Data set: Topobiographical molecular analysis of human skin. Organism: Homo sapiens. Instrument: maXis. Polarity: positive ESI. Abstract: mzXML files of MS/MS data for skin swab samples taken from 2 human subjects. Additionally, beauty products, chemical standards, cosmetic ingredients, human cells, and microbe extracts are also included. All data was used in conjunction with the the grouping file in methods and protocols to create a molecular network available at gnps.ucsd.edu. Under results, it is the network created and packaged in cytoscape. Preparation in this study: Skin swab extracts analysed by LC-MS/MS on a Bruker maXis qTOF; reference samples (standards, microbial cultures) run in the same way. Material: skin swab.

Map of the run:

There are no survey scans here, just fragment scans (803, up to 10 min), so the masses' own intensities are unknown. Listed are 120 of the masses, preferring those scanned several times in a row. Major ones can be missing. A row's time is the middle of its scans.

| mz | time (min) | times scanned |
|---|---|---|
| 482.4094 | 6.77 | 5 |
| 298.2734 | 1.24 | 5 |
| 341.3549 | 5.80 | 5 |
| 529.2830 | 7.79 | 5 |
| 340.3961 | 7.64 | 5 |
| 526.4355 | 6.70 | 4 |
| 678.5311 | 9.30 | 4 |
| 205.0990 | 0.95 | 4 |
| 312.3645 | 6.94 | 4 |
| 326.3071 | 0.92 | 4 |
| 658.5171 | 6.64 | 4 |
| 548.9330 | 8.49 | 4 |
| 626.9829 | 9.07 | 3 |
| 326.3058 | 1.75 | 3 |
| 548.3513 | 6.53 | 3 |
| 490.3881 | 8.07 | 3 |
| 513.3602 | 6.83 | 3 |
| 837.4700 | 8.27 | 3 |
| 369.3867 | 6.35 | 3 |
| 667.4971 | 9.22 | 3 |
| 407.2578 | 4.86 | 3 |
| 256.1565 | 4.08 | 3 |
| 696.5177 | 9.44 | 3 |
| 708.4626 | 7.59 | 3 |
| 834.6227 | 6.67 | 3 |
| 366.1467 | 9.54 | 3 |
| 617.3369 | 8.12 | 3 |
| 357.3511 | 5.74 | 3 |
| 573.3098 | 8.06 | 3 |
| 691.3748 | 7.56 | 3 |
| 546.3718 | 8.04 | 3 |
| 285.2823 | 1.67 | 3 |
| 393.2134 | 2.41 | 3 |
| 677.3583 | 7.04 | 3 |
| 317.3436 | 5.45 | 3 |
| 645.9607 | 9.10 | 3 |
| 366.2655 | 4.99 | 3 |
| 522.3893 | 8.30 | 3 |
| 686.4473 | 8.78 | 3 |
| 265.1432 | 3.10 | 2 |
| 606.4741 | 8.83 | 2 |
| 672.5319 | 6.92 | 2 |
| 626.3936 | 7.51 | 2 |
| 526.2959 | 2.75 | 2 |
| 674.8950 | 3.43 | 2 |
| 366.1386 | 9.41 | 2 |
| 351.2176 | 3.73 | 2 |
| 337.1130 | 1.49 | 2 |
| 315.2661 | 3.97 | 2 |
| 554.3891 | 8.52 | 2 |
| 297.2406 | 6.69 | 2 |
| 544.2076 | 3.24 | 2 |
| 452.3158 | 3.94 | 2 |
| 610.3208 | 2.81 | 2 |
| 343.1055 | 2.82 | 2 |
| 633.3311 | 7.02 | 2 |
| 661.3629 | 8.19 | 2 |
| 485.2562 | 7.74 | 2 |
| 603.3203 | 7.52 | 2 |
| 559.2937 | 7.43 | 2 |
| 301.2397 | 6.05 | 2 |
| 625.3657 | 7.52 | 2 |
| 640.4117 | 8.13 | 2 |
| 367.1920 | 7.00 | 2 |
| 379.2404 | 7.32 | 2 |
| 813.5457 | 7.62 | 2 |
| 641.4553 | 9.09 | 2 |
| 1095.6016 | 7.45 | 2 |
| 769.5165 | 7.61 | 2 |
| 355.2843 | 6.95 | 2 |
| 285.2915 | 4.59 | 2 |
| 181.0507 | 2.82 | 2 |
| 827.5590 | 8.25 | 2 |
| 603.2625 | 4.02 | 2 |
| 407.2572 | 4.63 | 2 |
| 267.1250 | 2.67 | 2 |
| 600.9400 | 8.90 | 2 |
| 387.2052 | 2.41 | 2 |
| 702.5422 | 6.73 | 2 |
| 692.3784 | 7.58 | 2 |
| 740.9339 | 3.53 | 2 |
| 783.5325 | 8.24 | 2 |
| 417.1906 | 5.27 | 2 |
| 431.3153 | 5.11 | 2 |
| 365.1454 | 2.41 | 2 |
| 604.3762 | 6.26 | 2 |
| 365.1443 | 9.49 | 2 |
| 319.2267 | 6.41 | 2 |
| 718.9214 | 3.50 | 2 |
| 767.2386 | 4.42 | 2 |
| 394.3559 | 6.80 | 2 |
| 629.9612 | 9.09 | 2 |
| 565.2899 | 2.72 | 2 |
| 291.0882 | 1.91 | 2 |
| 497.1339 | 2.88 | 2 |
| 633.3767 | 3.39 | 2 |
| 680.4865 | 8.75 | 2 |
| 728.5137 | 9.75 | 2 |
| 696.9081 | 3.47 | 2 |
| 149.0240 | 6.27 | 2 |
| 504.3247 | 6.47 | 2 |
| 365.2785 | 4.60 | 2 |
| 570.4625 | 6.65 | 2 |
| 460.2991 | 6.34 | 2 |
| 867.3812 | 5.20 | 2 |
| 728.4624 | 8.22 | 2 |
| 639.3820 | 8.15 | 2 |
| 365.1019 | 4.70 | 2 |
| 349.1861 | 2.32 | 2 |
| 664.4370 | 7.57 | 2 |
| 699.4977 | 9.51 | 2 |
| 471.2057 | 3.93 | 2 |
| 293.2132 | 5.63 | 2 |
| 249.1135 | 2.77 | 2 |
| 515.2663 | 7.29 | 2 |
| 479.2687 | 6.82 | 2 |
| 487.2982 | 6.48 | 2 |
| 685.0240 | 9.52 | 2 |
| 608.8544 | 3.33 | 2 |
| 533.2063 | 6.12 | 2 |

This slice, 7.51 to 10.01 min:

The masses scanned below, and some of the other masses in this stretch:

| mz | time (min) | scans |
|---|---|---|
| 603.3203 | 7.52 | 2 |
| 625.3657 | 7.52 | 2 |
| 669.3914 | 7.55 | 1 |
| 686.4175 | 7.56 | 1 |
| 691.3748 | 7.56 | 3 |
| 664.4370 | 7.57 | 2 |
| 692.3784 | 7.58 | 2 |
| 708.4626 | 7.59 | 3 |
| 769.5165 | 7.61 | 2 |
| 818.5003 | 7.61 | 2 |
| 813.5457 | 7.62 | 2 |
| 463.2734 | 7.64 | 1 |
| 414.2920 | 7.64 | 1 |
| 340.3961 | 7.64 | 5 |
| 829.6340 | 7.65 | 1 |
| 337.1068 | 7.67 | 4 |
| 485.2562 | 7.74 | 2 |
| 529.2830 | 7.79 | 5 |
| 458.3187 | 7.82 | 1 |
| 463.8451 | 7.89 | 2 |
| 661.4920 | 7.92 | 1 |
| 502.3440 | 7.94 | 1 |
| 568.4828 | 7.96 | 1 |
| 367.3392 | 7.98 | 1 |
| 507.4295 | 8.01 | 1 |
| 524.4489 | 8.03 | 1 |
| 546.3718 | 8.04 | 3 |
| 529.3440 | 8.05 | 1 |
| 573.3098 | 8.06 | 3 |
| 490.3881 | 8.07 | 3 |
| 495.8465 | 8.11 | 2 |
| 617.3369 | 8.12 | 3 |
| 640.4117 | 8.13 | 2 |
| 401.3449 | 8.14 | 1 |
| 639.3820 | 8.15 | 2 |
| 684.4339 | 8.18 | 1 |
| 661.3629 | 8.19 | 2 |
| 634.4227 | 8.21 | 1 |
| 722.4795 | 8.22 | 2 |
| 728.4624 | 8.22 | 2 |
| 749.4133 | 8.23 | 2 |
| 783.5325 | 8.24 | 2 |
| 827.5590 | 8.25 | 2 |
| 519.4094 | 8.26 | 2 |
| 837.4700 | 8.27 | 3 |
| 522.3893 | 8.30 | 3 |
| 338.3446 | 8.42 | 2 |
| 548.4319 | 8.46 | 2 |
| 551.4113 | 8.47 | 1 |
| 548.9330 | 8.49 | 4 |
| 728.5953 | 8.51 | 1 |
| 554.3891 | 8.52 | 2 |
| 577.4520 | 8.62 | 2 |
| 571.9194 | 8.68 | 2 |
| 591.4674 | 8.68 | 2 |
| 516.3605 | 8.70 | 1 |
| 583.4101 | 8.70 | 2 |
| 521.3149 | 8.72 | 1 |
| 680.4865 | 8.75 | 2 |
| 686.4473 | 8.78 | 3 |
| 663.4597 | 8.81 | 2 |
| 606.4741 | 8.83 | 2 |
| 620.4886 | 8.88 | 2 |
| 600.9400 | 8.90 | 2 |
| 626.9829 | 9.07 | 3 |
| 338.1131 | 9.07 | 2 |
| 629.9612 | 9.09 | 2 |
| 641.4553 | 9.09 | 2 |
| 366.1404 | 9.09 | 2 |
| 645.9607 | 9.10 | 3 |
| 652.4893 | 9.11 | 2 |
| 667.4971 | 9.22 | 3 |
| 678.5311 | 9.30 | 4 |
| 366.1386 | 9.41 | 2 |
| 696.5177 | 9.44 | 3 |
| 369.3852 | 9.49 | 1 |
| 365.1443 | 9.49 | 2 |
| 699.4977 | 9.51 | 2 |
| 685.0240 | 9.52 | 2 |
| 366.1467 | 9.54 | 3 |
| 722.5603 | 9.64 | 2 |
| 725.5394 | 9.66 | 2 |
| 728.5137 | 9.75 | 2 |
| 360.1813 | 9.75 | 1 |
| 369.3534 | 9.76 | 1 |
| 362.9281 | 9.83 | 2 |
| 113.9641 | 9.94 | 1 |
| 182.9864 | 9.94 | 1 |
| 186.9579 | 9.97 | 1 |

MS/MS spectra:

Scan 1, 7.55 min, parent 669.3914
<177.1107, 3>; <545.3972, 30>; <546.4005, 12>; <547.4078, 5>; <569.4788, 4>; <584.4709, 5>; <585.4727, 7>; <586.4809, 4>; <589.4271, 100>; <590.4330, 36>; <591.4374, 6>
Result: [M+Na]+ of C30H62O12S; a weak lead is CCCCCCCCCCCCCCOCCOCCOCCOCCOCCOCCOCCOCCOS(=O)(=O)O or something close to it. This scan alone may not settle the call. Confidence 0.54.
Annotated peaks: m/z 589.4271 C30H62NaO9+; m/z 545.3972 C28H58NaO8+

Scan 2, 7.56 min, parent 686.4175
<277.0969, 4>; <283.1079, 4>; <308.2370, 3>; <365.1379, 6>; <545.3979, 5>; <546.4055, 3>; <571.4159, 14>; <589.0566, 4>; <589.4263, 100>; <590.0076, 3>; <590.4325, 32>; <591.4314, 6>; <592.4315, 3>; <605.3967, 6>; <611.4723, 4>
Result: Ion formula probably C30H65NNaO12S+. This ion alone may not settle the call. Confidence 0.52.
Annotated peaks: m/z 589.4263 C30H62NaO9+; m/z 545.3979 C28H58NaO8+

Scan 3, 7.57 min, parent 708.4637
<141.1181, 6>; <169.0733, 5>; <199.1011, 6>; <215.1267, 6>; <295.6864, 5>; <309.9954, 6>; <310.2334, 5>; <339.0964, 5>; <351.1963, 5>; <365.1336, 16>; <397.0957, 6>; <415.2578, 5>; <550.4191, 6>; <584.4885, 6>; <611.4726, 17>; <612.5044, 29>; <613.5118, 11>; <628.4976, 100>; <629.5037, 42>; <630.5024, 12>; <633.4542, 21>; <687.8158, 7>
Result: Ion formula probably C34H71KNO11+. This ion alone may not settle the call.

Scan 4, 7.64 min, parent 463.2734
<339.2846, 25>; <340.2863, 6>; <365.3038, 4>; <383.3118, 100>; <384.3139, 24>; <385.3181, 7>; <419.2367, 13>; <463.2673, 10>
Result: Likely formula C21H44O7S ([M+Na]+, ion C21H44NaO7S+). This scan alone may not settle the call. Confidence 0.74.
Structure candidates for C21H44O7S [M+Na]+, most likely first: 2-[2-(2-pentadecoxyethoxy)ethoxy]ethyl hydrogen sulfate, CCCCCCCCCCCCCCCOCCOCCOCCOS(=O)(=O)O: 49%; not listed: 51%
Annotated peaks: m/z 463.2673 C21H44NaO7S+ (precursor); m/z 419.2367 C19H40NaO6S+; m/z 383.3118 C21H44NaO4+; m/z 365.3038 C21H42NaO3+; m/z 339.2846 C19H40NaO3+

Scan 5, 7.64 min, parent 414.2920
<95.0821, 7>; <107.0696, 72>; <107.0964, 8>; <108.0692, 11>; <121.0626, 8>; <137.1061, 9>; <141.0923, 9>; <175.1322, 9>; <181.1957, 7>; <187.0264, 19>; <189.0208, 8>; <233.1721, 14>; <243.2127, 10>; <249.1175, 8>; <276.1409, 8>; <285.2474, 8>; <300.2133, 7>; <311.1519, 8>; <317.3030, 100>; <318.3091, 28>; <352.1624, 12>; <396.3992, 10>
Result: Ion formula probably C19H44NO6S+. This scan alone may not settle the call. Confidence 0.69.
Structure candidates for C19H40O6S [M+NH4]+, most likely first: 2-(2-pentadecoxyethoxy)ethyl hydrogen sulfate, CCCCCCCCCCCCCCCOCCOCCOS(=O)(=O)O: 30%; not listed: 70%
Annotated peaks: m/z 317.3030 C19H41O3+; m/z 300.2133 C16H30NO4+; m/z 233.1721 C12H25O4+; m/z 187.0264 C4H11O6S+; m/z 181.1957 C13H25+; m/z 175.1322 C9H19O3+; m/z 121.0626 C8H9O+; m/z 107.0696 C4H11O3+

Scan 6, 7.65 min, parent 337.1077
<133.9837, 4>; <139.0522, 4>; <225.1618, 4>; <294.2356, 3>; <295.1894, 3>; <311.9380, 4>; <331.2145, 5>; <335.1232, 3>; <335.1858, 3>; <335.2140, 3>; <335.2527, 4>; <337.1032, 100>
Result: Ion formula C18H18NaO5+; adduct and structure open. This ion alone may not settle the call.

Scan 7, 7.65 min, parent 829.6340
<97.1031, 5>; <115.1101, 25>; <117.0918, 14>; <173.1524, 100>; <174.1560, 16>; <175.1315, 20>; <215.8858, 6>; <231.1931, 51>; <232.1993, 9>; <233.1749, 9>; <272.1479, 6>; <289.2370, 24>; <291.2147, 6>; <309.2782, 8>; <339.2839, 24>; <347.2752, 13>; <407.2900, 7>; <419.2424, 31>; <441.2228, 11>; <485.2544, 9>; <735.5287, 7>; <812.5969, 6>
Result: Likely formula C43H88O14 ([M+H]+, ion C43H89O14+). Confidence 0.87. Likely class: Organooxygen compounds.
Structure candidates for C43H88O14 [M+H]+, most likely first: CCCCOC(C)COC(C)COC(C)COC(C)COC(C)COC(C)COC(C)COC(C)COC(C)COC(C)COC(C)COC(C)COC(C)CO: 18%; CCCCOCC(C)OCC(C)OCC(C)OCC(C)OCC(C)OCC(C)OCC(C)OCC(C)OCC(C)OCC(C)OCC(C)OCC(C)OCC(C)O (in silico): 8%; CCCCOCCCOCCCOCCCOCCCOCCCOCCCOCCCOCCCOCCCOCCCOCCCOCCCOCCCO: 5%; not listed: 69%
Annotated peaks: m/z 419.2424 C24H35O6+; m/z 407.2900 C28H39O2+; m/z 339.2839 C21H39O3+; m/z 309.2782 C20H37O2+; m/z 291.2147 C15H31O5+; m/z 289.2370 C16H33O4+; m/z 233.1749 C12H25O4+; m/z 231.1931 C13H27O3+; m/z 175.1315 C9H19O3+; m/z 173.1524 C10H21O2+; m/z 117.0918 C6H13O2+; m/z 115.1101 C7H15O+

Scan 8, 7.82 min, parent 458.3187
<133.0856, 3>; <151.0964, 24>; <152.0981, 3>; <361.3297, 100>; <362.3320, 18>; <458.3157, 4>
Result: [M+NH4]+ of C21H44O7S; a weak lead is 2-[2-(2-pentadecoxyethoxy)ethoxy]ethyl hydrogen sulfate, CCCCCCCCCCCCCCCOCCOCCOCCOS(=O)(=O)O or something close to it. This scan alone may not settle the call. Confidence 0.51.
Annotated peaks: m/z 458.3157 C21H48NO7S+ (precursor); m/z 361.3297 C21H45O4+; m/z 151.0964 C6H15O4+

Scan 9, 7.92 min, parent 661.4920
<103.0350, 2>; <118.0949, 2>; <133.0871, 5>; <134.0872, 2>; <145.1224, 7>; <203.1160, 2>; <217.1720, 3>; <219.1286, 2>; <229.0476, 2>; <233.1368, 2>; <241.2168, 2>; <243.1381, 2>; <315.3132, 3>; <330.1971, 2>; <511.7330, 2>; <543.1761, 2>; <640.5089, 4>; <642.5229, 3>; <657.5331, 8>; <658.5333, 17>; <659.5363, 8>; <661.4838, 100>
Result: Ion formula probably C34H70NaO10+. This ion alone may not settle the call.

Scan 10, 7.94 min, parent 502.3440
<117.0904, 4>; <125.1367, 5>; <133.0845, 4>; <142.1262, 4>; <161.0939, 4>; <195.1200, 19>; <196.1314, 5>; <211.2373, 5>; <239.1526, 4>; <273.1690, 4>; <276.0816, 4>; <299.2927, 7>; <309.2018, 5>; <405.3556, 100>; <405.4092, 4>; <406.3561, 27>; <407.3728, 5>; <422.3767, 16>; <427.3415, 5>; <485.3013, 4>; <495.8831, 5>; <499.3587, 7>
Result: [M+NH4]+ of C23H48O8S; a weak lead is CCCCCCCCCCCCCCCOCCOCCOCCOCCOS(=O)(=O)O or something close to it. Confidence 0.50.
Annotated peaks: m/z 405.3556 C23H49O5+; m/z 299.2927 C19H39O2+; m/z 273.1690 C14H25O5+; m/z 196.1314 C11H18NO2+; m/z 161.0939 C11H13O+; m/z 133.0845 C6H13O3+

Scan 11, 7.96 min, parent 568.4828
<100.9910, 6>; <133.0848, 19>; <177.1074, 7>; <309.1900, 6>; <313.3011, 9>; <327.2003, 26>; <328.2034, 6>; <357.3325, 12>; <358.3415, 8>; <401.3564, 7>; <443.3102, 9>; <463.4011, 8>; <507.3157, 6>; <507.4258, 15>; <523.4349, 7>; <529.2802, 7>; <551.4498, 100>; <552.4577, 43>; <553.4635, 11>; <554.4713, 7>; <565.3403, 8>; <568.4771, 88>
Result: [M+NH4]+ of C30H62O8; a weak lead is CCCCCCCCCCCCCCCCOCCOCCOCCOCCOCCOCCOCCO or something close to it. Confidence 0.51. Likely class: Organooxygen compounds.
Annotated peaks: m/z 568.4771 C30H66NO8+ (precursor); m/z 551.4498 C30H63O8+; m/z 507.4258 C28H59O7+; m/z 463.4011 C26H55O6+; m/z 327.2003 C14H31O8+; m/z 309.1900 C14H29O7+

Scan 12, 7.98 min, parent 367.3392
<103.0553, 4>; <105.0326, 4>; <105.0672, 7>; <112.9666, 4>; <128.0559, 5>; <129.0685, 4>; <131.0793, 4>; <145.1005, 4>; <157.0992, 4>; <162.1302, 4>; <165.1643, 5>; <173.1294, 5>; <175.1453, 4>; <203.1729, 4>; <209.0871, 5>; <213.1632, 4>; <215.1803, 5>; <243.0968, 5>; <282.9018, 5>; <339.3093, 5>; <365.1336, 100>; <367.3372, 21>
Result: Ion formula probably C27H43+. This scan alone may not settle the call. Much of the strong signal is not assigned to this ion.

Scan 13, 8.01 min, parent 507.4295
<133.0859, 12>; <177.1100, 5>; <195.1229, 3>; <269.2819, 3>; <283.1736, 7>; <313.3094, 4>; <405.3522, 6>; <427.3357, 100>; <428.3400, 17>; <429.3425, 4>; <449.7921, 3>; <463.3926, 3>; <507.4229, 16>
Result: Ion formula probably C28H59O7+. Confidence 0.56.
Structure candidates for C28H58O7 [M+H]+, most likely first: CCCCCCCCCCCCCCCCOCCOCCOCCOCCOCCOCCO: 37%; not listed: 63%
Annotated peaks: m/z 507.4229 C28H59O7+ (precursor); m/z 427.3357 C25H47O5+; m/z 405.3522 C23H49O5+; m/z 313.3094 C20H41O2+; m/z 283.1736 C12H27O7+

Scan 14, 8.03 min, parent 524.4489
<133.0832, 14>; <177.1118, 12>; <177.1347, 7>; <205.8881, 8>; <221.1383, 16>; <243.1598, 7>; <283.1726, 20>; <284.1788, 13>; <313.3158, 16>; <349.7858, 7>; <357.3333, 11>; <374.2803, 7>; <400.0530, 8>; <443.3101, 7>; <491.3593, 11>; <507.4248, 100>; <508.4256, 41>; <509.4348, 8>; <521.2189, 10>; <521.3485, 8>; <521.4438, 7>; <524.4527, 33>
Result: Likely formula C28H58O7 ([M+NH4]+, ion C28H62NO7+). This scan alone may not settle the call. Confidence 0.88.
Structure candidates for C28H58O7 [M+NH4]+, most likely first: CCCCCCCCCCCCCCCCOCCOCCOCCOCCOCCOCCO: 42%; not listed: 58%
Annotated peaks: m/z 524.4527 C28H62NO7+ (precursor); m/z 507.4248 C28H59O7+; m/z 283.1726 C12H27O7+

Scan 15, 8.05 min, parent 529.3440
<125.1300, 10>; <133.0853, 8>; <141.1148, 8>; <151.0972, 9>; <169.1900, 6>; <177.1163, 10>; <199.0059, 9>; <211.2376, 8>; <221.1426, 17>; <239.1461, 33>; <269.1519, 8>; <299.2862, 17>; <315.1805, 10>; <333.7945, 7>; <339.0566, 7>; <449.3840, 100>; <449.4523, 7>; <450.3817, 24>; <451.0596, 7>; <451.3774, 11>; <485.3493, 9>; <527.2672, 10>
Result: Likely formula C25H52O9S ([M+H]+, ion C25H53O9S+). This scan alone may not settle the call. Confidence 0.74.
Structure candidates for C25H52O9S [M+H]+, most likely first: CCCCCCCCCCCCCCCOCCOCCOCCOCCOCCOS(=O)(=O)O: 33%; not listed: 67%
Annotated peaks: m/z 449.3840 C25H53O6+; m/z 269.1519 C18H21O2+; m/z 151.0972 C6H15O4+; m/z 133.0853 C6H13O3+; m/z 125.1300 C9H17+

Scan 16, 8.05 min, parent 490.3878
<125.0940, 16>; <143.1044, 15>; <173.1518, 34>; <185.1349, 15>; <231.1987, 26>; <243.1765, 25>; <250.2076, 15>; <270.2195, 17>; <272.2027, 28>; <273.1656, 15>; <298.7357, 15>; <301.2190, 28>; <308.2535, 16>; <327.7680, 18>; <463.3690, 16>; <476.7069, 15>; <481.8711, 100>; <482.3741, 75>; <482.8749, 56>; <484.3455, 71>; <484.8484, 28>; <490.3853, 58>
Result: Ion formula probably C30H52NO4+. This scan alone may not settle the call. Much of the strong signal is not assigned to this ion.

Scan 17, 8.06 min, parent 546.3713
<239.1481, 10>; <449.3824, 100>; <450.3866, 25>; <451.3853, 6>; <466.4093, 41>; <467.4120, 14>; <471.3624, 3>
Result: Comes out with scan 15, and the two masses fit one molecule, C25H52O9S, as [M+H]+ there and [M+NH4]+ here. [M+NH4]+ of C25H52O9S; a weak lead is CCCCCCCCCCCCCCCOCCOCCOCCOCCOCCOS(=O)(=O)O or something close to it. Confidence 0.54.
Annotated peaks: m/z 449.3824 C25H53O6+; m/z 239.1481 C10H23O6+

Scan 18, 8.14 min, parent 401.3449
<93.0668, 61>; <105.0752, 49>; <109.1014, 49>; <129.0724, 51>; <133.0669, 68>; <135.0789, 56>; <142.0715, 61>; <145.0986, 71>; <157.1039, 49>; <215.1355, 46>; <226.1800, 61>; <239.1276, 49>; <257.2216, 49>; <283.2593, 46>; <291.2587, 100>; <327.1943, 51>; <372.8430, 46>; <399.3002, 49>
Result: Ion formula probably C27H45O2+. This scan alone may not settle the call.

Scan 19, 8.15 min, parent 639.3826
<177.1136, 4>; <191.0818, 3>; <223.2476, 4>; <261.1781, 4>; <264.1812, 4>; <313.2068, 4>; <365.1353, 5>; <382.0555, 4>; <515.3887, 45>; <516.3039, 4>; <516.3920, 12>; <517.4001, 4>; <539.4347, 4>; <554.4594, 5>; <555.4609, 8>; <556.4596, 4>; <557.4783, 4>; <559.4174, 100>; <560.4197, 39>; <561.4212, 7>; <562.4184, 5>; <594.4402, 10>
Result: Likely formula C29H60O11S ([M+Na]+, ion C29H60NaO11S+). Confidence 0.84.
Structure candidates for C29H60O11S [M+Na]+, most likely first: CCCCCCCCCCCCCCCOCCOCCOCCOCCOCCOCCOCCOS(=O)(=O)O (in silico): 20%; not listed: 80%
Annotated peaks: m/z 559.4174 C29H60NaO8+; m/z 515.3887 C27H56NaO7+

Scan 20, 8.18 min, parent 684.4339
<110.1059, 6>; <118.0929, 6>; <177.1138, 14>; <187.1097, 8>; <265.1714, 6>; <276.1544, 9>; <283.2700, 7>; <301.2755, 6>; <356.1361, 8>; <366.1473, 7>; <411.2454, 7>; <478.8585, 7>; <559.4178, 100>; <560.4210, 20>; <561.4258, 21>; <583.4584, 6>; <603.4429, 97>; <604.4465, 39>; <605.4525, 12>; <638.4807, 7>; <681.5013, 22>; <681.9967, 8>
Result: Ion formula probably C36H62NO11+. This ion alone may not settle the call.

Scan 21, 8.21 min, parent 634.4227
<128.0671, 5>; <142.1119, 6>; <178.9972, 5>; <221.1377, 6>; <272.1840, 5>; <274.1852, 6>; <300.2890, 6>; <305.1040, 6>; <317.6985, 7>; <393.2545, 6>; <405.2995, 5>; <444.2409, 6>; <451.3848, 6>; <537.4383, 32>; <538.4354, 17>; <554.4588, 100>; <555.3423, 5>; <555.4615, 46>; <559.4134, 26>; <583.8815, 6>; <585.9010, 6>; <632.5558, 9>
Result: Appears at about the same time as scan 19, and the two masses fit one molecule, C29H60O11S, as [M+Na]+ there and [M+NH4]+ here. The ion is then C29H64NO11S+.

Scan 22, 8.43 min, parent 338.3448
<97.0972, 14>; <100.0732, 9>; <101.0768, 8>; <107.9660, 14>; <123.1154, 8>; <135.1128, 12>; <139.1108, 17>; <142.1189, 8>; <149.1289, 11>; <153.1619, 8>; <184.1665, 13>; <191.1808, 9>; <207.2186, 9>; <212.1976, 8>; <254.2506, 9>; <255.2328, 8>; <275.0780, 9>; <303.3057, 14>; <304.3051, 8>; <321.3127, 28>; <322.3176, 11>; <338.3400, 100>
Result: Likely the lipid FA 22:1 amide (C22H43NO, [M+H]+).

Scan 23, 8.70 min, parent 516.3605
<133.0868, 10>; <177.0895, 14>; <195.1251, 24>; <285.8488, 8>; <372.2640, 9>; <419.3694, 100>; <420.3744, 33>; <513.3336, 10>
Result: Ion formula probably C24H54NO8S+. This scan alone may not settle the call. Confidence 0.54.
Annotated peaks: m/z 419.3694 C24H51O5+; m/z 177.0895 C11H13O2+; m/z 133.0868 C6H13O3+

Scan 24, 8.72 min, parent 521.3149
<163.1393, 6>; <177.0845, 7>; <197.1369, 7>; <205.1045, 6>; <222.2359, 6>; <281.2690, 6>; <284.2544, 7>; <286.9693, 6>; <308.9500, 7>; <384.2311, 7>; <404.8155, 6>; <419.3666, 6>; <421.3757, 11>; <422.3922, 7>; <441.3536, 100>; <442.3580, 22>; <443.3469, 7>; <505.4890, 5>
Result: Likely formula C24H50O8S ([M+Na]+, ion C24H50NaO8S+). This ion alone may not settle the call. Confidence 0.71.
Annotated peaks: m/z 441.3536 C24H50NaO5+; m/z 197.1369 C12H21S+

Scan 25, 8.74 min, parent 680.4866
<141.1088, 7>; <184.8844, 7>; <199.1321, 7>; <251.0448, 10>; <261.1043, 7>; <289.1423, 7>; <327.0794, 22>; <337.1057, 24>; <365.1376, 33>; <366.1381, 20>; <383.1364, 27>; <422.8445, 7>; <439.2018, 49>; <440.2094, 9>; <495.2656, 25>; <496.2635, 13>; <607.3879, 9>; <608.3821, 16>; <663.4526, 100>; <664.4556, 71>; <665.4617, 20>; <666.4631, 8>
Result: Likely Tris(2,4-di-tert-butylphenyl)phosphate, CC(C)(C)c1ccc(OP(=O)(Oc2ccc(C(C)(C)C)cc2C(C)(C)C)Oc2ccc(C(C)(C)C)cc2C(C)(C)C)c(C(C)(C)C)c1 (C42H63O4P, [M+NH4]+). Confidence 0.81.
Structure candidates for C42H63O4P [M+NH4]+, most likely first: Tris(2,4-di-tert-butylphenyl)phosphate, CC(C)(C)c1ccc(OP(=O)(Oc2ccc(C(C)(C)C)cc2C(C)(C)C)Oc2ccc(C(C)(C)C)cc2C(C)(C)C)c(C(C)(C)C)c1: 81%; not listed: 19%
Annotated peaks: m/z 663.4526 C42H64O4P+; m/z 608.3821 C37H55NO4P+; m/z 607.3879 C38H56O4P+; m/z 496.2635 C29H39NO4P+; m/z 495.2656 C30H40O4P+; m/z 439.2018 C26H32O4P+; m/z 383.1364 C22H24O4P+

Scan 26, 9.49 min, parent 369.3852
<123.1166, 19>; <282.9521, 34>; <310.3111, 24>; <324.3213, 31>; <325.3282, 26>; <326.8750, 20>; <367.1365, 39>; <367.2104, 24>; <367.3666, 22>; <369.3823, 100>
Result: Ion formula probably C23H49N2O+.

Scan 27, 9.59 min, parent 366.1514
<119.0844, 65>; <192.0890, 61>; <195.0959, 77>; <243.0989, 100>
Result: Ion formula probably C16H25NNaO7+. This ion alone may not settle the call. Confidence 0.79.
Annotated peaks: m/z 195.0959 C9H16NaO3+; m/z 119.0844 C9H11+

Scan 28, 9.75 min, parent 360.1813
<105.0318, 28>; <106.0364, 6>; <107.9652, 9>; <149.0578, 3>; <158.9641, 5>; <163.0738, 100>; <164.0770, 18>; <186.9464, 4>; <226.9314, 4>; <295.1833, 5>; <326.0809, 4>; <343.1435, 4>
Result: [M+NH4]+ of C20H22O5; probably Di(propylene glycol) dibenzoate, CC(COCC(C)OC(=O)c1ccccc1)OC(=O)c1ccccc1 or a near isomer. Confidence 0.72. Likely class: Benzene and substituted derivatives. This scan alone may not settle the call.
Structure candidates for C20H22O5 [M+NH4]+, most likely first: Di(propylene glycol) dibenzoate, CC(COCC(C)OC(=O)c1ccccc1)OC(=O)c1ccccc1: 42%; 2-(2-benzoyloxypropoxy)propyl benzoate, CC(COC(=O)c1ccccc1)OCC(C)OC(=O)c1ccccc1: 17%; 2-(1-benzoyloxypropan-2-yloxy)propyl benzoate, CC(COC(=O)c1ccccc1)OC(C)COC(=O)c1ccccc1: 9%; 3-(3-benzoyloxypropoxy)propyl benzoate, O=C(OCCCOCCCOC(=O)c1ccccc1)c1ccccc1: 7%; not listed: 25%
Annotated peaks: m/z 163.0738 C10H11O2+; m/z 105.0318 C7H5O+

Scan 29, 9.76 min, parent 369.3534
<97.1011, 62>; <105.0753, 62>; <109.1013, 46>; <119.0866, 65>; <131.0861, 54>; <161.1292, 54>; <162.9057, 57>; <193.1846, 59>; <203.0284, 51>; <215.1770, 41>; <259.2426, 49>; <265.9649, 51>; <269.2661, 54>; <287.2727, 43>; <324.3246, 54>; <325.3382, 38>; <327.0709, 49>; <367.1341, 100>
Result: Ion formula probably C27H45+. This scan alone may not settle the call.

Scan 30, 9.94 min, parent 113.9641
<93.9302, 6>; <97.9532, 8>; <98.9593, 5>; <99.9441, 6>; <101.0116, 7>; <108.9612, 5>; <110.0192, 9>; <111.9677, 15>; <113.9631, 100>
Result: Likely inorganic or metal-containing ion. Confidence 0.80.

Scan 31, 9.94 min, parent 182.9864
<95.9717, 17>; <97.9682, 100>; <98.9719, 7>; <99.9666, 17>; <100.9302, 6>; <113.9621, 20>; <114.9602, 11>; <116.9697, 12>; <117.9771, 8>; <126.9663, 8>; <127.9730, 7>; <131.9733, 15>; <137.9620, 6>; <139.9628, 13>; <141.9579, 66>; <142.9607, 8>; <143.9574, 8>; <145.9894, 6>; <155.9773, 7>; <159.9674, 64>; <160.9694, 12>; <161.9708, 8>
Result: Likely inorganic or metal-containing ion. Confidence 0.80.

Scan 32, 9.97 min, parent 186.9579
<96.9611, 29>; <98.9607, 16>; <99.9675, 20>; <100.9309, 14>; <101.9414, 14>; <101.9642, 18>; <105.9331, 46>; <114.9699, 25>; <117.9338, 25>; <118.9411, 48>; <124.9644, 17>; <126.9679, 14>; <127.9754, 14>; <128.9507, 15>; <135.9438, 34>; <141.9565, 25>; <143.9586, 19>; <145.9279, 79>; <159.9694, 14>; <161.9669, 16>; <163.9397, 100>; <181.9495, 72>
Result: Likely inorganic or metal-containing ion. This scan alone may not settle the call. Confidence 0.74.

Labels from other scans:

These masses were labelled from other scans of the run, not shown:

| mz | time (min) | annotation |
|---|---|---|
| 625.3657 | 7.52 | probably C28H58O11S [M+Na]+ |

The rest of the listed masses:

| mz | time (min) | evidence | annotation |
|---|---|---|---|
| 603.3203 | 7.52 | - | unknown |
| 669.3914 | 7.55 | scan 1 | tentatively CCCCCCCCCCCCCCOCCOCCOCCOCCOCCOCCOCCOCCOS(=O)(=O)O or an isomer, C30H62O12S [M+Na]+, usually a lab contaminant |
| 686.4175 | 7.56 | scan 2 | tentatively C30H65NNaO12S+ |
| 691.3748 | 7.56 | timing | probably [M+2Na-H]+ of the molecule that gives 669.3914 (C30H62O12S), usually a lab contaminant |
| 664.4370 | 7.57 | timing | probably [M+NH4]+ of the molecule that gives 669.3914 (C30H62O12S), usually a lab contaminant |
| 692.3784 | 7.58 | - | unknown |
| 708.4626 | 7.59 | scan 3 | tentatively C34H71KNO11+ |
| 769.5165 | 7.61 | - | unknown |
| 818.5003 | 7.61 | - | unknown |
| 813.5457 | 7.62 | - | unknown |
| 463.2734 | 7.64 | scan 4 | probably C21H44O7S [M+Na]+ |
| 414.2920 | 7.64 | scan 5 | tentatively C19H44NO6S+ |
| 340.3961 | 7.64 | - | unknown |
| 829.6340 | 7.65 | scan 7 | probably C43H88O14 [M+H]+ |
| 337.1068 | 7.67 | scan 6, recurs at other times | probably C18H18NaO5+ (perhaps background, or a peak's tail) |
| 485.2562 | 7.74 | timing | probably [M+2Na-H]+ of the molecule that gives 458.3187 (C21H44O7S), usually a lab contaminant |
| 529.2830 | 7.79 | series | probably a PEG-type polymer or detergent, one of a series 44.026 Da apart in neutral mass |
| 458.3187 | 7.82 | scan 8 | tentatively 2-[2-(2-pentadecoxyethoxy)ethoxy]ethyl hydrogen sulfate or an isomer, C21H44O7S [M+NH4]+, usually a lab contaminant |
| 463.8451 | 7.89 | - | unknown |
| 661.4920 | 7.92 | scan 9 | tentatively C34H70NaO10+ |
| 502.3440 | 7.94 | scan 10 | tentatively CCCCCCCCCCCCCCCOCCOCCOCCOCCOS(=O)(=O)O or an isomer, C23H48O8S [M+NH4]+, usually a lab contaminant |
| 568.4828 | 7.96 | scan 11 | tentatively CCCCCCCCCCCCCCCCOCCOCCOCCOCCOCCOCCOCCO or an isomer, C30H62O8 [M+NH4]+, usually a lab contaminant |
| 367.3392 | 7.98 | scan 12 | tentatively C27H43+ (the spectrum may be mixed) |
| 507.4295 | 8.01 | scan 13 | tentatively C28H59O7+ |
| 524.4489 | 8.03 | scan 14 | probably C28H58O7 [M+NH4]+ |
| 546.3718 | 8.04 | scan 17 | tentatively CCCCCCCCCCCCCCCOCCOCCOCCOCCOCCOS(=O)(=O)O or an isomer, C25H52O9S [M+NH4]+, usually a lab contaminant |
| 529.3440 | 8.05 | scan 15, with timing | probably [M+H]+ of the molecule that gives 546.3718 (tentatively CCCCCCCCCCCCCCCOCCOCCOCCOCCOCCOS(=O)(=O)O or an isomer), usually a lab contaminant |
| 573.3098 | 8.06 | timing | probably [M+2Na-H]+ of the molecule that gives 546.3718 (tentatively CCCCCCCCCCCCCCCOCCOCCOCCOCCOCCOS(=O)(=O)O or an isomer), usually a lab contaminant |
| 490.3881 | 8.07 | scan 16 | tentatively C30H52NO4+ (the spectrum may be mixed) |
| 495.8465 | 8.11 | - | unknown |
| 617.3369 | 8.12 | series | probably a PEG-type polymer or detergent, one of a series 44.026 Da apart in neutral mass |
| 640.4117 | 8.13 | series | probably a PEG-type polymer or detergent, one of a series 44.026 Da apart in neutral mass |
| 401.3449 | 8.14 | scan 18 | tentatively C27H45O2+ |
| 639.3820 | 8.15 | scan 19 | probably C29H60O11S [M+Na]+ |
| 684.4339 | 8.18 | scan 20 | tentatively C36H62NO11+, in a PEG-type series, so probably a contaminant |
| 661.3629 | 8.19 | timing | probably [M+2Na-H]+ of the molecule that gives 639.3820 (C29H60O11S) |
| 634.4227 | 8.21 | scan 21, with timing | probably [M+NH4]+ of the molecule that gives 639.3820 (C29H60O11S) |
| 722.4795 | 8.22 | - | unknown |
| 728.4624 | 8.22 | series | probably a PEG-type polymer or detergent, one of a series 44.026 Da apart in neutral mass |
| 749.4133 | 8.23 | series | probably a PEG-type polymer or detergent, one of a series 44.026 Da apart in neutral mass |
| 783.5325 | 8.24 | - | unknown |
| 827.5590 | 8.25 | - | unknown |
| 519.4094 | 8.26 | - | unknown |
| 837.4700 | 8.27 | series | probably a PEG-type polymer or detergent, one of a series 44.026 Da apart in neutral mass |
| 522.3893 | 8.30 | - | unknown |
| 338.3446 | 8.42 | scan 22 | likely FA 22:1 amide, C22H43NO [M+H]+, usually a lab contaminant |
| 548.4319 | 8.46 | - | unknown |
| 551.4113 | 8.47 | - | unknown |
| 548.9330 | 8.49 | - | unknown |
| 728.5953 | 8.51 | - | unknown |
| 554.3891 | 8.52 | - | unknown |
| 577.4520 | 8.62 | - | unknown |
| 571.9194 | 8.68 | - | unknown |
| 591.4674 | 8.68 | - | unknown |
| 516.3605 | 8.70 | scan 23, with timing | probably [M+NH4]+ of the molecule that gives 521.3149 (C24H50O8S) |
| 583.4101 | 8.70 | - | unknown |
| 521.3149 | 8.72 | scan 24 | probably C24H50O8S [M+Na]+ |
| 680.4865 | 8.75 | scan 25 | likely Tris(2,4-di-tert-butylphenyl)phosphate, C42H63O4P [M+NH4]+, usually a lab contaminant |
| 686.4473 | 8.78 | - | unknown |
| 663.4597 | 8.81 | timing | probably [M+H]+ of the molecule that gives 680.4865 (likely Tris(2,4-di-tert-butylphenyl)phosphate), usually a lab contaminant |
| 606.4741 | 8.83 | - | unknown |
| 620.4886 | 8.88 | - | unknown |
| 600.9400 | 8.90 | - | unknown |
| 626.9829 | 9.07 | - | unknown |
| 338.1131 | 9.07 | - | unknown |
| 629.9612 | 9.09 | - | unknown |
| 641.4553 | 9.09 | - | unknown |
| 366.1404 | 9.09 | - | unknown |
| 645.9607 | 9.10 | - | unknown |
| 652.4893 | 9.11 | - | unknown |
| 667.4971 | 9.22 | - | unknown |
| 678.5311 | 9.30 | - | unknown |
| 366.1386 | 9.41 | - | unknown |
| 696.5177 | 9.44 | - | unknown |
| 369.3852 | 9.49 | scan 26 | tentatively C23H49N2O+ |
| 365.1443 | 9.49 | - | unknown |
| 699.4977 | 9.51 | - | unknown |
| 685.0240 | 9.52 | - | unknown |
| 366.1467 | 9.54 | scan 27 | tentatively C16H25NNaO7+ |
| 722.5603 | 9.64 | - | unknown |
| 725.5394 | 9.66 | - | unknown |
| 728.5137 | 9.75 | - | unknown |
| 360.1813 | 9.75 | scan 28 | likely Di(propylene glycol) dibenzoate or an isomer, C20H22O5 [M+NH4]+, usually a lab contaminant |
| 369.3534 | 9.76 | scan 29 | tentatively C27H45+ |
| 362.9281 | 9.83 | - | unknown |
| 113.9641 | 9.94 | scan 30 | probably an inorganic or metal-containing ion |
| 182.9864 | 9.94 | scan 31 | probably an inorganic or metal-containing ion |
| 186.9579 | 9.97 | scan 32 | probably an inorganic or metal-containing ion |

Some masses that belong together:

- At 7.55 min, 3 masses probably come from one molecule, tentatively CCCCCCCCCCCCCCOCCOCCOCCOCCOCCOCCOCCOCCOS(=O)(=O)O or an isomer (C30H62O12S), usually a lab contaminant: 669.3914 [M+Na]+, 664.4370 [M+NH4]+ and 691.3748 [M+2Na-H]+.
- At 7.82 min, 2 masses probably come from one molecule, tentatively 2-[2-(2-pentadecoxyethoxy)ethoxy]ethyl hydrogen sulfate or an isomer (C21H44O7S), usually a lab contaminant: 458.3187 [M+NH4]+ and 485.2562 [M+2Na-H]+.
- At 8.04 min, 3 masses probably come from one molecule, tentatively CCCCCCCCCCCCCCCOCCOCCOCCOCCOCCOS(=O)(=O)O or an isomer (C25H52O9S), usually a lab contaminant: 546.3718 [M+NH4]+, 529.3440 [M+H]+ and 573.3098 [M+2Na-H]+.
- At 8.15 min, 3 masses probably come from one molecule, C29H60O11S: 639.3820 [M+Na]+, 634.4227 [M+NH4]+ and 661.3629 [M+2Na-H]+.
- At 8.72 min, 2 masses probably come from one molecule, C24H50O8S: 521.3149 [M+Na]+ and 516.3605 [M+NH4]+.
- At 8.75 min, 2 masses probably come from one molecule, likely Tris(2,4-di-tert-butylphenyl)phosphate (C42H63O4P), usually a lab contaminant: 680.4865 [M+NH4]+ and 663.4597 [M+H]+.